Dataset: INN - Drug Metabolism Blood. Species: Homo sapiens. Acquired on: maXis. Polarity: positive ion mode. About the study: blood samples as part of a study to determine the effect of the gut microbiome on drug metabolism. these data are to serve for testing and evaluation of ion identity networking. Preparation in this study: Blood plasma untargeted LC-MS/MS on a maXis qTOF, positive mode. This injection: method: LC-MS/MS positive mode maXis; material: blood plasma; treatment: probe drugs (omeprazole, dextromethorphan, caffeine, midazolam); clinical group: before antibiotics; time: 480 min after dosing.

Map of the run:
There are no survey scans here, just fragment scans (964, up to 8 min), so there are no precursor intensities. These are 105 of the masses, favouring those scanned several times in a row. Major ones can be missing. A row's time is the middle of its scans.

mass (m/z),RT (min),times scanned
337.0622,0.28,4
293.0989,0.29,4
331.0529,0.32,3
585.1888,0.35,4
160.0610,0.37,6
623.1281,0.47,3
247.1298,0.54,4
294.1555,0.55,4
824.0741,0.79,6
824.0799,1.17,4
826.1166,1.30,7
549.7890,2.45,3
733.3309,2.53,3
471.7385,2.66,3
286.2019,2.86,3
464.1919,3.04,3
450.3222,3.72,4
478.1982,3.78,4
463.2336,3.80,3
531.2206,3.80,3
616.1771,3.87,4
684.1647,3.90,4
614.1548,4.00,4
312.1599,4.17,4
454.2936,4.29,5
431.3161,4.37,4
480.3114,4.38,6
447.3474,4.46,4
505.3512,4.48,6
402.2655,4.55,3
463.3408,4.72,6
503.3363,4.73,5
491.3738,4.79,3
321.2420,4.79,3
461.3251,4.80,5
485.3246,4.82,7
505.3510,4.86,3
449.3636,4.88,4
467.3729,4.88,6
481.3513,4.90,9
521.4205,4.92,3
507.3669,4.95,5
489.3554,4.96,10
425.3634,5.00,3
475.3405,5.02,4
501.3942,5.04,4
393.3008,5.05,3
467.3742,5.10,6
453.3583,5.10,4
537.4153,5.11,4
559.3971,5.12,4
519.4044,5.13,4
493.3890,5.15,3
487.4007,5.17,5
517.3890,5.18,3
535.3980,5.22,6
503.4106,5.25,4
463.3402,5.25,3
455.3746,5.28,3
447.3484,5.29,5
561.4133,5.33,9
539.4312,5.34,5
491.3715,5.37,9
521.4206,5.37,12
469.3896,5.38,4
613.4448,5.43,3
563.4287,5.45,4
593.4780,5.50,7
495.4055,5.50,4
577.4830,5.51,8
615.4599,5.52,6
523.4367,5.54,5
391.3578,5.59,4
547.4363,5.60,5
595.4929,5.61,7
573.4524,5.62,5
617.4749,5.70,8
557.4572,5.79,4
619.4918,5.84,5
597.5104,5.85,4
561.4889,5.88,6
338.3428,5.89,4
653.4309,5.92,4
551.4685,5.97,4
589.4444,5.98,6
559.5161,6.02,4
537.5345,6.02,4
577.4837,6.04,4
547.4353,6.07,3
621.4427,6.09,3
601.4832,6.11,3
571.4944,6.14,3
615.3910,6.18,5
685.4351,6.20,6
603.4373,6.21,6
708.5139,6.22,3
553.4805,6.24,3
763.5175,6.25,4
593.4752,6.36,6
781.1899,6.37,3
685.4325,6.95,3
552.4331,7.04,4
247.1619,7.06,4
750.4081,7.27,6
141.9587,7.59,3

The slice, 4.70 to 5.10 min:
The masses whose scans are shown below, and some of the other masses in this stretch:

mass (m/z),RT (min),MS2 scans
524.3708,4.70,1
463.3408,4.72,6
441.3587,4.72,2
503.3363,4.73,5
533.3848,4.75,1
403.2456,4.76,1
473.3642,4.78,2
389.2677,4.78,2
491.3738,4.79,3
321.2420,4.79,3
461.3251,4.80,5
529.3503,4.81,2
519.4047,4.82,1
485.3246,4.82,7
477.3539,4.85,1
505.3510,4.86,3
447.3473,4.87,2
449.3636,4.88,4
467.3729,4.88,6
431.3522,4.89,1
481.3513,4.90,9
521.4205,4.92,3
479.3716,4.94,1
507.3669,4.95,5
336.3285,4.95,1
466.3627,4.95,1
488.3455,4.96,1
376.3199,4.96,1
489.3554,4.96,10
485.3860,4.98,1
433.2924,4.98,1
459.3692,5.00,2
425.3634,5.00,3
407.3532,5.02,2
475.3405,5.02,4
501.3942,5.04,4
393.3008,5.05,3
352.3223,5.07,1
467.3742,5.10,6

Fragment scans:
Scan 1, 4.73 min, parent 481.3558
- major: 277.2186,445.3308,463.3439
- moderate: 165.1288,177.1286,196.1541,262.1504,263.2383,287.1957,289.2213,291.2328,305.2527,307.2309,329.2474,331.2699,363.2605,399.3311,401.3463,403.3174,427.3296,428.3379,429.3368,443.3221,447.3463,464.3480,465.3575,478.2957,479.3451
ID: Tentative composition C28H49O6+. Another ion of the same compound would help confirm this.

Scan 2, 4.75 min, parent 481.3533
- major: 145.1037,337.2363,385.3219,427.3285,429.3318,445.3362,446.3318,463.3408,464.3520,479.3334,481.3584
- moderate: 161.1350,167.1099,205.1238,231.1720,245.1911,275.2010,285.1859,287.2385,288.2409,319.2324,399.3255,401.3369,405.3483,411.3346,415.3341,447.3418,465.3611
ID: Tentative composition C28H49O6+. Another ion of the same compound would help confirm this.

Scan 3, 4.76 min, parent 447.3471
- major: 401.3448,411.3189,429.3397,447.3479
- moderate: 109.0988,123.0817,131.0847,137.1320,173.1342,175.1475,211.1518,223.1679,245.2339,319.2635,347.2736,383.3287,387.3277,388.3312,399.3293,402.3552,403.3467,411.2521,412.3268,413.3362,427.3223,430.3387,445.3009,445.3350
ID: The ion is C28H47O4+.
Fragment ions: 123.0817 C8H11O+; 131.0847 C10H11+; 137.1320 C10H17+; 173.1342 C13H17+; 175.1475 C13H19+; 223.1679 C14H23O2+; 319.2635 C21H35O2+; 347.2736 C26H35+; 383.3287 C27H43O+ (loss of CH2O2 + H2O); 387.3277 C26H43O2+ (loss of C2H4O2); 399.3293 C27H43O2+ (loss of CH4O2); 401.3448 C27H45O2+ (loss of CH2O2); 429.3397 C28H45O3+ (loss of H2O); 447.3479 C28H47O4+ (precursor)

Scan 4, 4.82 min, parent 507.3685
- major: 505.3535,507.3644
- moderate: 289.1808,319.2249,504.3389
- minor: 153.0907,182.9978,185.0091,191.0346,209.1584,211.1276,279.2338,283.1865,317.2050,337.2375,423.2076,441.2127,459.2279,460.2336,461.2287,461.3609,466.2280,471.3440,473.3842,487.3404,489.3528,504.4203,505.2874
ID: Tentative composition C30H51O6+.

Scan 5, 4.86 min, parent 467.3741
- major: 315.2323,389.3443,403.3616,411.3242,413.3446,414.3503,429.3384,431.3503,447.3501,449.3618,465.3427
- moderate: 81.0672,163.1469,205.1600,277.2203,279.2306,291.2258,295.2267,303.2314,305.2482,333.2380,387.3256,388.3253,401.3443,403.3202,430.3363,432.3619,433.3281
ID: Tentative composition C28H51O5+.
Fragment ions: 163.1469 C12H19+; 205.1600 C14H21O+; 279.2306 C18H31O2+; 295.2267 C18H31O3+; 305.2482 C20H33O2+; 387.3256 C26H43O2+; 389.3443 C26H45O2+ (loss of C2H6O3); 401.3443 C27H45O2+; 403.3202 C26H43O3+; 403.3616 C27H47O2+ (loss of CH2O2 + H2O); 413.3446 C28H45O2+ (loss of 3 H2O); 431.3503 C28H47O3+ (loss of 2 H2O); 433.3281 C27H45O4+; 449.3618 C28H49O4+ (loss of H2O)

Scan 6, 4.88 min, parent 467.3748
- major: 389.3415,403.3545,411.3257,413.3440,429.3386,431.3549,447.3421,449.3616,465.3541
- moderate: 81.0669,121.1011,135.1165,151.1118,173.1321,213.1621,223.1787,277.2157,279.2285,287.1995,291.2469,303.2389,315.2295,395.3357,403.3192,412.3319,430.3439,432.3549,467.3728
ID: Tentative composition C28H51O5+.
Fragment ions: 121.1011 C9H13+; 135.1165 C10H15+; 151.1118 C10H15O+; 173.1321 C13H17+; 213.1621 C16H21+; 277.2157 C18H29O2+; 389.3415 C26H45O2+ (loss of C2H6O3); 403.3192 C26H43O3+; 403.3545 C27H47O2+ (loss of CH2O2 + H2O); 413.3440 C28H45O2+ (loss of 3 H2O); 431.3549 C28H47O3+ (loss of 2 H2O); 449.3616 C28H49O4+ (loss of H2O); 467.3728 C28H51O5+ (precursor)

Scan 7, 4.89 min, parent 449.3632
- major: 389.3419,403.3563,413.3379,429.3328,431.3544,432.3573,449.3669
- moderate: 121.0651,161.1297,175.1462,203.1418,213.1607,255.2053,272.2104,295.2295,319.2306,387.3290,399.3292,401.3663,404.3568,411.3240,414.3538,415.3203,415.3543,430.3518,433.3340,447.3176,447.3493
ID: Tentative composition C28H49O4+.
Fragment ions: 121.0651 C8H9O+; 175.1462 C13H19+; 203.1418 C14H19O+; 295.2295 C18H31O3+; 319.2306 C20H31O3+; 387.3290 C26H43O2+ (loss of C2H6O2); 389.3419 C26H45O2+ (loss of C2H4O2); 399.3292 C27H43O2+; 403.3563 C27H47O2+ (loss of CH2O2); 413.3379 C28H45O2+ (loss of 2 H2O); 415.3203 C27H43O3+; 431.3544 C28H47O3+ (loss of H2O); 433.3340 C27H45O4+ (loss of CH4); 449.3669 C28H49O4+ (precursor)

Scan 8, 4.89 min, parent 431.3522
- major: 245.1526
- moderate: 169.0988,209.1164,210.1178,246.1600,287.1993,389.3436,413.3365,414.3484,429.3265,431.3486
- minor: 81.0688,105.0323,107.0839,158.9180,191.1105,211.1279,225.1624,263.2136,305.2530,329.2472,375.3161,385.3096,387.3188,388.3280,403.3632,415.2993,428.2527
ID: Tentative composition C28H47O3+.
Fragment ions: 81.0688 C6H9+; 105.0323 C7H5O+; 107.0839 C8H11+; 209.1164 C12H17O3+; 225.1624 C17H21+; 245.1526 C16H21O2+; 287.1993 C19H27O2+; 329.2472 C22H33O2+; 385.3096 C26H41O2+ (loss of C2H6O); 389.3436 C26H45O2+ (loss of C2H2O); 431.3486 C28H47O3+ (precursor)

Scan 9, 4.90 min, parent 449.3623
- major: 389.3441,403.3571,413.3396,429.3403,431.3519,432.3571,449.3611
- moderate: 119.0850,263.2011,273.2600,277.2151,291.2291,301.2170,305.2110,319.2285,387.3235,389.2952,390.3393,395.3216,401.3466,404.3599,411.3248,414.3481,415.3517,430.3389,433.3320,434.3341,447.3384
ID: Tentative composition C28H49O4+.
Fragment ions: 119.0850 C9H11+; 263.2011 C17H27O2+; 273.2600 C20H33+; 277.2151 C18H29O2+; 291.2291 C19H31O2+; 305.2110 C19H29O3+; 319.2285 C20H31O3+; 387.3235 C26H43O2+ (loss of C2H6O2); 389.3441 C26H45O2+ (loss of C2H4O2); 403.3571 C27H47O2+ (loss of CH2O2); 413.3396 C28H45O2+ (loss of 2 H2O); 431.3519 C28H47O3+ (loss of H2O); 433.3320 C27H45O4+ (loss of CH4); 449.3611 C28H49O4+ (precursor)

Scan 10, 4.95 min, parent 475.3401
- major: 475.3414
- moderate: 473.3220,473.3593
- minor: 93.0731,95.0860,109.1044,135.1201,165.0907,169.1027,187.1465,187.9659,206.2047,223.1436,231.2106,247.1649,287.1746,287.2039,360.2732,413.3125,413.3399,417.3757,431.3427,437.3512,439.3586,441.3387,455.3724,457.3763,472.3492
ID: Tentative composition C29H47O5+. This scan alone may not settle the call.

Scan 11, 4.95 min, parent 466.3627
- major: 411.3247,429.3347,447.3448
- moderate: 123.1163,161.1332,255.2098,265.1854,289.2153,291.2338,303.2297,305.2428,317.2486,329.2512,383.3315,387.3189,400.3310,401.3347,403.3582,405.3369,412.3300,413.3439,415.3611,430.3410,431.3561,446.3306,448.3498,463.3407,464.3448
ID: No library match. Formula candidates: C26H48N3O4+ 0.49.

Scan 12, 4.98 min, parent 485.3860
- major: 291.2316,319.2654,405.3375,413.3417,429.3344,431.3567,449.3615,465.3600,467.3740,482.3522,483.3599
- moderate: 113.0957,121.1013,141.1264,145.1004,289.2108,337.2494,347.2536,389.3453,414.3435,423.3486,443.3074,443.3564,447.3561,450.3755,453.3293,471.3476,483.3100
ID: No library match. No confident formula. Mass differences fit H2O to 467.3740, 2 H2O to 449.3615, 3 H2O to 431.3567.

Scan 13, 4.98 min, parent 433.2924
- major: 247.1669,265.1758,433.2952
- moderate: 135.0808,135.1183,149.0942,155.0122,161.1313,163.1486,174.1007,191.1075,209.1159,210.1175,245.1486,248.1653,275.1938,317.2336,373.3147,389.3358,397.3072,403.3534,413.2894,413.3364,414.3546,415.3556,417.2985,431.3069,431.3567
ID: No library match. Formula candidates: C24H42NaO5+ 0.20. Mass differences fit HF to 413.2894. Low-mass fragments fit 135.1183 C10H15+.

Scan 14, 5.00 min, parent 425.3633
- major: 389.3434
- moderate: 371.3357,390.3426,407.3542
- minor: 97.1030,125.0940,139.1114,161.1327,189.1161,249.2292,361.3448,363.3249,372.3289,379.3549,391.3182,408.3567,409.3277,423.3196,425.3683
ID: Ion C26H49O4+, likely [M+H]+ of C26H48O4; structure open.
Fragment ions: 139.1114 C9H15O+; 361.3448 C25H45O+ (loss of CH2O2 + H2O); 389.3434 C26H45O2+ (loss of 2 H2O); 407.3542 C26H47O3+ (loss of H2O)

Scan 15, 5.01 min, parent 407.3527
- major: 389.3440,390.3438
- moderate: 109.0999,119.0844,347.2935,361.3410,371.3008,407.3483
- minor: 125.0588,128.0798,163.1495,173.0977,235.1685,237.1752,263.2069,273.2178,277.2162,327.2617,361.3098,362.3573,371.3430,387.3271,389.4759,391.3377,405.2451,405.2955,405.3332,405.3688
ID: Comes out with scan 14, and the two masses fit one molecule, C26H48O4, as [M+H]+ there and [M+H-H2O]+ here. That would make the ion C26H47O3+.
Fragment ions: 109.0999 C8H13+; 119.0844 C9H11+; 125.0588 C7H9O2+; 163.1495 C12H19+; 173.0977 C12H13O+; 235.1685 C15H23O2+; 277.2162 C18H29O2+; 347.2935 C23H39O2+ (loss of C3H8O); 361.3098 C24H41O2+ (loss of C2H6O); 389.3440 C26H45O2+ (loss of H2O); 407.3483 C26H47O3+ (precursor)

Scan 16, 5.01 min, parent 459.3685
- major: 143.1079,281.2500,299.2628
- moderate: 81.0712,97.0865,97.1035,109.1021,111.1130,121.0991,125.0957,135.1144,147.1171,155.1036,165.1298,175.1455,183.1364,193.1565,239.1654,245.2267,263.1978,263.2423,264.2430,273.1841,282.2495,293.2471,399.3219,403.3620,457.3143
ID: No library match. No confident formula. Low-mass fragments fit 109.1021 C8H13+, 81.0712 C6H9+.

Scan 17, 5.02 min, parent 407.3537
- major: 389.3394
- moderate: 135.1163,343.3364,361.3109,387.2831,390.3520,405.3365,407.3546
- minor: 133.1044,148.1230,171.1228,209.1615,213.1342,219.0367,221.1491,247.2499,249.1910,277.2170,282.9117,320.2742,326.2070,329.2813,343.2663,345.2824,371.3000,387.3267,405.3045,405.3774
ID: Elutes with scan 14, and together they fit one molecule, C26H48O4, as [M+H]+ there and [M+H-H2O]+ here. So this ion is probably C26H47O3+.
Fragment ions: 135.1163 C10H15+; 277.2170 C18H29O2+; 329.2813 C23H37O+; 343.3364 C25H43+ (loss of CH2O2 + H2O); 345.2824 C23H37O2+; 361.3109 C24H41O2+ (loss of C2H6O); 389.3394 C26H45O2+ (loss of H2O); 407.3546 C26H47O3+ (precursor)

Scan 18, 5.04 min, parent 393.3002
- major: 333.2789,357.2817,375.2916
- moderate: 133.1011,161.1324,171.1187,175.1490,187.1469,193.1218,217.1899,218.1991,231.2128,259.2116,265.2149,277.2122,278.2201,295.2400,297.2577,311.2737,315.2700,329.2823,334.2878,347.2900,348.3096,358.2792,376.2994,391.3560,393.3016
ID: The ion is C24H41O4+.
Fragment ions: 133.1011 C10H13+; 161.1324 C12H17+; 171.1187 C13H15+; 175.1490 C13H19+; 187.1469 C14H19+; 193.1218 C12H17O2+; 231.2128 C17H27+; 265.2149 C17H29O2+; 295.2400 C22H31+; 297.2577 C22H33+; 311.2737 C23H35+; 315.2700 C22H35O+ (loss of C2H6O3); 329.2823 C23H37O+ (loss of CH2O2 + H2O); 333.2789 C22H37O2+ (loss of C2H4O2); 357.2817 C24H37O2+ (loss of 2 H2O); 375.2916 C24H39O3+ (loss of H2O); 393.3016 C24H41O4+ (precursor)

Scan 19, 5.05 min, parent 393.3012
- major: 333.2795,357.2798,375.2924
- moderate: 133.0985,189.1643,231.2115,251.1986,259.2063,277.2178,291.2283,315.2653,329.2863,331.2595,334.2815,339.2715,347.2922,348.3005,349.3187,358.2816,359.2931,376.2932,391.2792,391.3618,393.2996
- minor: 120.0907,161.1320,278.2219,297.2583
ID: The ion is C24H41O4+.
Fragment ions: 161.1320 C12H17+; 189.1643 C14H21+; 231.2115 C17H27+; 251.1986 C16H27O2+; 259.2063 C18H27O+; 277.2178 C18H29O2+; 297.2583 C22H33+; 315.2653 C22H35O+ (loss of C2H6O3); 329.2863 C23H37O+ (loss of CH2O2 + H2O); 331.2595 C22H35O2+ (loss of C2H6O2); 333.2795 C22H37O2+ (loss of C2H4O2); 339.2715 C24H35O+ (loss of 3 H2O); 347.2922 C23H39O2+ (loss of CH2O2); 357.2798 C24H37O2+ (loss of 2 H2O); 375.2924 C24H39O3+ (loss of H2O); 393.2996 C24H41O4+ (precursor)

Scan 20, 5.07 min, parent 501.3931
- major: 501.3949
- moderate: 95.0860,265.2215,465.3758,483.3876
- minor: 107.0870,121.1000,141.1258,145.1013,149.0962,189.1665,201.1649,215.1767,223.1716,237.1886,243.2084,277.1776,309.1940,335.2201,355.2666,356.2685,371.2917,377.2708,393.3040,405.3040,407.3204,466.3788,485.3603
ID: Tentative composition C32H53O4+.
Fragment ions: 95.0860 C7H11+; 107.0870 C8H11+; 121.1000 C9H13+; 141.1258 C9H17O+; 145.1013 C11H13+; 149.0962 C10H13O+; 201.1649 C15H21+; 223.1716 C14H23O2+; 243.2084 C18H27+; 277.1776 C17H25O3+; 335.2201 C20H31O4+; 355.2666 C24H35O2+; 371.2917 C25H39O2+; 377.2708 C23H37O4+; 393.3040 C24H41O4+; 405.3040 C25H41O4+ (loss of C7H12); 407.3204 C25H43O4+ (loss of C7H10); 465.3758 C32H49O2+ (loss of 2 H2O); 483.3876 C32H51O3+ (loss of H2O); 485.3603 C31H49O4+ (loss of CH4); 501.3949 C32H53O4+ (precursor)

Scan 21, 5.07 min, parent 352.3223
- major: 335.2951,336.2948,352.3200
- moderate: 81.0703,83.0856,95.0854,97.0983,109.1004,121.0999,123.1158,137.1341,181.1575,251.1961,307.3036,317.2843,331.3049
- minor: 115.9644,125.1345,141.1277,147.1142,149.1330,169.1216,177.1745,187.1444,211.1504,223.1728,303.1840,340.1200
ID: Tentative composition C22H42NO2+.
Fragment ions: 81.0703 C6H9+; 83.0856 C6H11+; 95.0854 C7H11+; 109.1004 C8H13+; 121.0999 C9H13+; 123.1158 C9H15+; 137.1341 C10H17+; 141.1277 C9H17O+; 149.1330 C11H17+; 169.1216 C10H17O2+; 181.1575 C12H21O+; 317.2843 C22H37O+ (loss of H2O + NH3); 335.2951 C22H39O2+ (loss of NH3); 352.3200 C22H42NO2+ (precursor)

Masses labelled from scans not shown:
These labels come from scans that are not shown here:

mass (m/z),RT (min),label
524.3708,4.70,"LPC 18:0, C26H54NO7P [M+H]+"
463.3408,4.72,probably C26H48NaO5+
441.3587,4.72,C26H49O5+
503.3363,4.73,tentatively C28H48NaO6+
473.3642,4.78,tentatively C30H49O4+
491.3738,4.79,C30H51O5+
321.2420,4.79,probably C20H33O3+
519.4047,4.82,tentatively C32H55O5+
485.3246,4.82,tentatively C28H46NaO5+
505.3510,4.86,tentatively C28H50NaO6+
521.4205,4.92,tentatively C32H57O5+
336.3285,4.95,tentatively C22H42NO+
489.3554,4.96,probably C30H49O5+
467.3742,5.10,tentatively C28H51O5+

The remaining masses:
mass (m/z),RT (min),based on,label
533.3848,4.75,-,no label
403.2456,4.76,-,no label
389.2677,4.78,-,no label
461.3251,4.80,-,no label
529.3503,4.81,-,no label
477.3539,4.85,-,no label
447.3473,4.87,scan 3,C28H47O4+
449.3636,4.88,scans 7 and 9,tentatively C28H49O4+
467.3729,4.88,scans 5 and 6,tentatively C28H51O5+
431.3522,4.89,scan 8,tentatively C28H47O3+
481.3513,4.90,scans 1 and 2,tentatively C28H49O6+
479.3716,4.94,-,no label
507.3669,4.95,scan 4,tentatively C30H51O6+
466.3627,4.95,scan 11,no label
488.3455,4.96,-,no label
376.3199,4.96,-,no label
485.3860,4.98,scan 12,no label
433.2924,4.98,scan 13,no label
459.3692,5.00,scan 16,no label
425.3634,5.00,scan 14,probably C26H48O4 [M+H]+
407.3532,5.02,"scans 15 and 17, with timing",probably [M+H-H2O]+ of the molecule that gives 425.3634 (C26H48O4)
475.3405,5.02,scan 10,tentatively C29H47O5+
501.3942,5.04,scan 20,tentatively C32H53O4+
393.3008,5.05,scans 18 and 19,C24H41O4+
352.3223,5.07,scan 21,tentatively C22H42NO2+

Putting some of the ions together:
- At 5.00 min, 2 masses probably come from one molecule, C26H48O4: 425.3634 [M+H]+ and 407.3532 [M+H-H2O]+.